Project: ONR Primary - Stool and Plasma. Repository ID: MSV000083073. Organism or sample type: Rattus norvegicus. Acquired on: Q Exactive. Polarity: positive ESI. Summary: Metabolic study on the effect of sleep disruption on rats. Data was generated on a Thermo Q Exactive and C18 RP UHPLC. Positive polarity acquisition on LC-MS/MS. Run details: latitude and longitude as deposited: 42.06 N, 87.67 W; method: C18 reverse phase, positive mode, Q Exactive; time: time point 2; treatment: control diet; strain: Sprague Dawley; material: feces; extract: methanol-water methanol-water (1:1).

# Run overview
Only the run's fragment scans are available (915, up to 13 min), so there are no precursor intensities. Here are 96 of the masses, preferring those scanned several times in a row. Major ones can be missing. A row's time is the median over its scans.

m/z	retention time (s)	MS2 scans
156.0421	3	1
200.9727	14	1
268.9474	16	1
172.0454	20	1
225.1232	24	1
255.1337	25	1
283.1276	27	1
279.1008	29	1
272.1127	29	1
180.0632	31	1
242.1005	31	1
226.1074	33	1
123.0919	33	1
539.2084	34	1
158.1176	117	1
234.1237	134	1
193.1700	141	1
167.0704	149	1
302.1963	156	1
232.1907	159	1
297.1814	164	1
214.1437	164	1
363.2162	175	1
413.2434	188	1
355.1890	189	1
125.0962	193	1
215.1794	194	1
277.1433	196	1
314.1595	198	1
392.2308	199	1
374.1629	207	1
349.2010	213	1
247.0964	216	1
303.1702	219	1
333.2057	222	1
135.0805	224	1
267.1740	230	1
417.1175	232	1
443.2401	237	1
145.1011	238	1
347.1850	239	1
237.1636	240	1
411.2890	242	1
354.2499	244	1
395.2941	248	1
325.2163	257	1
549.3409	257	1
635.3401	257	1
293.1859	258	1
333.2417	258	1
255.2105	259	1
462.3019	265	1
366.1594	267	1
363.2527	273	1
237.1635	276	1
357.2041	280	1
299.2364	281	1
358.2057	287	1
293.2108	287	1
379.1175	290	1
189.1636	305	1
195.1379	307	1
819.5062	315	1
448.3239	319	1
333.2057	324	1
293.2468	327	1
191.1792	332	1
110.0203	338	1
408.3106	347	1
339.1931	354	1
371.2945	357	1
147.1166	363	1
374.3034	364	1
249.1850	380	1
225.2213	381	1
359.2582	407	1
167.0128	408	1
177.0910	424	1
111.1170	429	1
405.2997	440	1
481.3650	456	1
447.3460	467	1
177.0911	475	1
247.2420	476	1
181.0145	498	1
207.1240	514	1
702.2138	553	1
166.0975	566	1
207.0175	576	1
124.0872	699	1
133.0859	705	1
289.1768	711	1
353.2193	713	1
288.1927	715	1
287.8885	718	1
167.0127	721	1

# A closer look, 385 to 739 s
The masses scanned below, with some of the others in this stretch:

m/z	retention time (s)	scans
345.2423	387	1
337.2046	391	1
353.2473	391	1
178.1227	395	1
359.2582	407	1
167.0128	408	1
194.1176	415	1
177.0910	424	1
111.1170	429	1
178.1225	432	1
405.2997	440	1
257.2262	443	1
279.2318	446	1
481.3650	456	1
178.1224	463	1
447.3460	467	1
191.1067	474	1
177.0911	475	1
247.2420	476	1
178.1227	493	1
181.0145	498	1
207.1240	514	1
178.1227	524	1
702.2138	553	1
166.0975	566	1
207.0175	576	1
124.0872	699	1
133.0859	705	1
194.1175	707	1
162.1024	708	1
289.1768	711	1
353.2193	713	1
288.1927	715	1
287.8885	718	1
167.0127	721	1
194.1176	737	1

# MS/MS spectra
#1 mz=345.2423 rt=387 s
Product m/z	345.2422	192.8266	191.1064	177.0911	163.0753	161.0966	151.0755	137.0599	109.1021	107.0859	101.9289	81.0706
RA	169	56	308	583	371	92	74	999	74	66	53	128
Composition C22H33O3+; not identified further. (p = 1.00).
Annotated peaks: 81.0706 = C6H9+; 107.0859 = C8H11+; 109.1021 = C8H13+; 137.0599 = C8H9O2+; 151.0755 = C9H11O2+; 161.0966 = C11H13O+; 163.0753 = C10H11O2+; 177.0911 = C11H13O2+; 191.1064 = C12H15O2+; 345.2422 = C22H33O3+ (precursor)

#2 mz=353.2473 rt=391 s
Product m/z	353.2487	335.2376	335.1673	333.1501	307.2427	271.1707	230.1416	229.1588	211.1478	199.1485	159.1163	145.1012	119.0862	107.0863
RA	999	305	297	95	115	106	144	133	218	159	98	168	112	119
Composition C24H33O2+; not identified further. (p = 0.97).
Annotated peaks: 107.0863 = C8H11+; 119.0862 = C9H11+; 145.1012 = C11H13+; 159.1163 = C12H15+; 199.1485 = C15H19+; 211.1478 = C16H19+; 229.1588 = C16H21O+; 271.1707 = C18H23O2+ (C6H10 lost); 307.2427 = C23H31+ (CH2O2 lost); 335.2376 = C24H31O+ (H2O lost); 353.2487 = C24H33O2+ (precursor)

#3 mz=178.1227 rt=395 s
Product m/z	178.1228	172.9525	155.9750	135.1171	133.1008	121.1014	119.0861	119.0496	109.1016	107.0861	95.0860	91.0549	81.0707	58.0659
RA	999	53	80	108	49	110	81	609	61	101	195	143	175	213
Composition C11H16NO+; not identified further. (p = 0.98).
Annotated peaks: 58.0659 = C3H8N+; 81.0707 = C6H9+ (C5H7NO lost); 91.0549 = C7H7+ (C4H9NO lost); 95.0860 = C7H11+ (C4H5NO lost); 107.0861 = C8H11+ (C3H5NO lost); 109.1016 = C8H13+ (C3H3NO lost); 119.0496 = C8H7O+ (C3H9N lost); 119.0861 = C9H11+ (C2H5NO lost); 121.1014 = C9H13+ (C2H3NO lost); 133.1008 = C10H13+ (CH3NO lost); 135.1171 = C10H15+ (HNCO lost); 178.1228 = C11H16NO+ (precursor)
Candidates for C11H16NO [M]+, with the chance of each: 21% (2-formylphenyl)methyl-trimethylazanium, C[N+](C)(C)Cc1ccccc1C=O; 16% trimethyl(phenacyl)azanium, C[N+](C)(C)CC(=O)c1ccccc1; 11% (4-formylphenyl)methyl-trimethylazanium, C[N+](C)(C)Cc1ccc(C=O)cc1; 8% (3-formylphenyl)methyl-trimethylazanium, C[N+](C)(C)Cc1cccc(C=O)c1; 44% other

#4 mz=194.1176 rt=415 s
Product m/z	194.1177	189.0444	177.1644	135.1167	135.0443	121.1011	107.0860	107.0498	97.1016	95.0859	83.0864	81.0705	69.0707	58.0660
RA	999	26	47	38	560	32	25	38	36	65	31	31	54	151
Composition C11H16NO2+; not identified further. (p = 1.00).
Annotated peaks: 58.0660 = C3H8N+; 69.0707 = C5H9+; 81.0705 = C6H9+; 83.0864 = C6H11+; 95.0859 = C7H11+ (C4H5NO2 lost); 97.1016 = C7H13+ (C4H3NO2 lost); 107.0498 = C7H7O+ (C4H9NO lost); 107.0860 = C8H11+ (C3H5NO2 lost); 121.1011 = C9H13+ (C2H3NO2 lost); 135.0443 = C8H7O2+ (C3H9N lost); 135.1167 = C10H15+ (CHNO2 lost); 194.1177 = C11H16NO2+ (precursor)

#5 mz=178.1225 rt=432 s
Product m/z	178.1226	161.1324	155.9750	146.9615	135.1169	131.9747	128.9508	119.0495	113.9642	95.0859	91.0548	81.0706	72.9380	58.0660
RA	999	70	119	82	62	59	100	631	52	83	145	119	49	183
Composition C11H16NO+; not identified further. (p = 1.00).
Annotated peaks: 58.0660 = C3H8N+; 81.0706 = C6H9+ (C5H7NO lost); 91.0548 = C7H7+ (C4H9NO lost); 95.0859 = C7H11+ (C4H5NO lost); 119.0495 = C8H7O+ (C3H9N lost); 135.1169 = C10H15+ (HNCO lost); 178.1226 = C11H16NO+ (precursor)
Candidates for C11H16NO [M]+, with the chance of each: 28% (2-formylphenyl)methyl-trimethylazanium, C[N+](C)(C)Cc1ccccc1C=O; 17% trimethyl(phenacyl)azanium, C[N+](C)(C)CC(=O)c1ccccc1; 11% (3-formylphenyl)methyl-trimethylazanium, C[N+](C)(C)Cc1cccc(C=O)c1; 7% (4-formylphenyl)methyl-trimethylazanium, C[N+](C)(C)Cc1ccc(C=O)cc1; 37% other

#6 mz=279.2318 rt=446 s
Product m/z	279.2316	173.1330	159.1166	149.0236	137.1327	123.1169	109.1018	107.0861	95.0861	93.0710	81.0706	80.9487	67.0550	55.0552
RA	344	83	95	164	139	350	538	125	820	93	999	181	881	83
Composition C18H31O2+; not identified further. (p = 1.00).
Annotated peaks: 55.0552 = C4H7+; 67.0550 = C5H7+; 81.0706 = C6H9+; 93.0710 = C7H9+; 95.0861 = C7H11+; 107.0861 = C8H11+; 109.1018 = C8H13+; 123.1169 = C9H15+; 137.1327 = C10H17+; 279.2316 = C18H31O2+ (precursor)

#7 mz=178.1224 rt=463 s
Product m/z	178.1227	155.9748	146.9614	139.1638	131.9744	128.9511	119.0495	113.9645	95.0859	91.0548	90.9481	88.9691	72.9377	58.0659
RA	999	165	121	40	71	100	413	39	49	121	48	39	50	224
Composition C11H16NO+; not identified further. (p = 1.00).
Annotated peaks: 58.0659 = C3H8N+; 91.0548 = C7H7+ (C4H9NO lost); 95.0859 = C7H11+ (C4H5NO lost); 119.0495 = C8H7O+ (C3H9N lost); 178.1227 = C11H16NO+ (precursor)
Candidates for C11H16NO [M]+, with the chance of each: 28% (2-formylphenyl)methyl-trimethylazanium, C[N+](C)(C)Cc1ccccc1C=O; 17% trimethyl(phenacyl)azanium, C[N+](C)(C)CC(=O)c1ccccc1; 11% (3-formylphenyl)methyl-trimethylazanium, C[N+](C)(C)Cc1cccc(C=O)c1; 7% (4-formylphenyl)methyl-trimethylazanium, C[N+](C)(C)Cc1ccc(C=O)cc1; 37% other

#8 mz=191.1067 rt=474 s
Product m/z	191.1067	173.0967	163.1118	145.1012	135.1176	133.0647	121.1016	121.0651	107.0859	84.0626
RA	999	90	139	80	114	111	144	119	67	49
Composition C12H15O2+; not identified further. (p = 1.00).
Annotated peaks: 107.0859 = C8H11+ (C4H4O2 lost); 121.0651 = C8H9O+ (C4H6O lost); 121.1016 = C9H13+ (C3H2O2 lost); 133.0647 = C9H9O+ (C3H6O lost); 135.1176 = C10H15+ (C2O2 lost); 145.1012 = C11H13+ (CH2O2 lost); 163.1118 = C11H15O+ (CO lost); 173.0967 = C12H13O+ (H2O lost); 191.1067 = C12H15O2+ (precursor)

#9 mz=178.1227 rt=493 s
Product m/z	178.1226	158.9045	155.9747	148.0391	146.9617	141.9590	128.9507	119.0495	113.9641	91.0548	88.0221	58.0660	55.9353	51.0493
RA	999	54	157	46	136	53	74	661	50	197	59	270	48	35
Composition C11H16NO+; not identified further. (p = 1.00).
Annotated peaks: 58.0660 = C3H8N+; 91.0548 = C7H7+ (C4H9NO lost); 119.0495 = C8H7O+ (C3H9N lost); 178.1226 = C11H16NO+ (precursor)
Candidates for C11H16NO [M]+, with the chance of each: 28% (2-formylphenyl)methyl-trimethylazanium, C[N+](C)(C)Cc1ccccc1C=O; 17% trimethyl(phenacyl)azanium, C[N+](C)(C)CC(=O)c1ccccc1; 11% (3-formylphenyl)methyl-trimethylazanium, C[N+](C)(C)Cc1cccc(C=O)c1; 7% (4-formylphenyl)methyl-trimethylazanium, C[N+](C)(C)Cc1ccc(C=O)cc1; 37% other

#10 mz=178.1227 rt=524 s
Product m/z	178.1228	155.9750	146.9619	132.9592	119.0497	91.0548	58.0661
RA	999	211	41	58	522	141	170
Composition C11H16NO+; not identified further. (p = 1.00).
Annotated peaks: 58.0661 = C3H8N+; 91.0548 = C7H7+ (C4H9NO lost); 119.0497 = C8H7O+ (C3H9N lost); 178.1228 = C11H16NO+ (precursor)
Candidates for C11H16NO [M]+, with the chance of each: 28% (2-formylphenyl)methyl-trimethylazanium, C[N+](C)(C)Cc1ccccc1C=O; 17% trimethyl(phenacyl)azanium, C[N+](C)(C)CC(=O)c1ccccc1; 11% (3-formylphenyl)methyl-trimethylazanium, C[N+](C)(C)Cc1cccc(C=O)c1; 7% (4-formylphenyl)methyl-trimethylazanium, C[N+](C)(C)Cc1ccc(C=O)cc1; 37% other

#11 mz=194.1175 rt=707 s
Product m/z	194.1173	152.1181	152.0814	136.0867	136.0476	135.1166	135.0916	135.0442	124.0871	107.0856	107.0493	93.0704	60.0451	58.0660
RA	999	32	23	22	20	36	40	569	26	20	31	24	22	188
Composition C11H16NO2+; not identified further. (p = 1.00).
Annotated peaks: 58.0660 = C3H8N+; 93.0704 = C7H9+; 107.0493 = C7H7O+ (C4H9NO lost); 135.0442 = C8H7O2+ (C3H9N lost); 135.1166 = C10H15+ (CHNO2 lost); 194.1173 = C11H16NO2+ (precursor)
Candidates for C11H16NO2 [M]+, with the chance of each: 38% (4-carboxyphenyl)methyl-trimethylazanium, C[N+](C)(C)Cc1ccc(C(=O)O)cc1; 62% other

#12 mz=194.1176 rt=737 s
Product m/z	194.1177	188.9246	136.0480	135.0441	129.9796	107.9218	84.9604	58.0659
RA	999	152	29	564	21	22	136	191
Composition C11H16NO2+; not identified further. (p = 1.00).
Annotated peaks: 58.0659 = C3H8N+; 135.0441 = C8H7O2+ (C3H9N lost); 194.1177 = C11H16NO2+ (precursor)
Candidates for C11H16NO2 [M]+, with the chance of each: 40% (4-carboxyphenyl)methyl-trimethylazanium, C[N+](C)(C)Cc1ccc(C(=O)O)cc1; 5% (3-carboxyphenyl)methyl-trimethylazanium, C[N+](C)(C)Cc1cccc(C(=O)O)c1; 55% other

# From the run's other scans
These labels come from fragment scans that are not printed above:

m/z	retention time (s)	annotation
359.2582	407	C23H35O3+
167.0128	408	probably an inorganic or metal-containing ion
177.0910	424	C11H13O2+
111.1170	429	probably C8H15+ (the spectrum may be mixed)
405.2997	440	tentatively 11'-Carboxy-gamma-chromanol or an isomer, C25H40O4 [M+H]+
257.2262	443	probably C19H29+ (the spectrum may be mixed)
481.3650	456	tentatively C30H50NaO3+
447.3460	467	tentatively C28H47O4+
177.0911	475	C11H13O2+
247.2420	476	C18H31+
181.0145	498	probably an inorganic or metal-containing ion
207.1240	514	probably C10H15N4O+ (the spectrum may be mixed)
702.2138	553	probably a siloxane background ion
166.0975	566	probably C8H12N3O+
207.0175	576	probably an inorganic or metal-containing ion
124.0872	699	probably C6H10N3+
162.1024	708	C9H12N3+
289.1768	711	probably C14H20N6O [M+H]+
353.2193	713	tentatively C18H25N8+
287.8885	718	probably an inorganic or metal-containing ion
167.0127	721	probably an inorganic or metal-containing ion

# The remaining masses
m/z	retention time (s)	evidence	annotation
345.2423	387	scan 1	C22H33O3+
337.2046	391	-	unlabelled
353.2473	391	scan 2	C24H33O2+
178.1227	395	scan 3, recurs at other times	C11H16NO+ (perhaps background, or a peak's tail)
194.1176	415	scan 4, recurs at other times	C11H16NO2+ (perhaps background, or a peak's tail)
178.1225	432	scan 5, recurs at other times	C11H16NO+ (perhaps background, or a peak's tail)
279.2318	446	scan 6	C18H31O2+
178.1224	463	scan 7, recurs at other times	C11H16NO+ (perhaps background, or a peak's tail)
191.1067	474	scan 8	C12H15O2+
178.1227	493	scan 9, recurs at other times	C11H16NO+ (perhaps background, or a peak's tail)
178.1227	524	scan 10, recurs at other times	C11H16NO+ (perhaps background, or a peak's tail)
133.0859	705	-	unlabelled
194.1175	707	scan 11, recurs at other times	C11H16NO2+ (perhaps background, or a peak's tail)
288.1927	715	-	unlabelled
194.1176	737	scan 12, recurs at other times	C11H16NO2+ (perhaps background, or a peak's tail)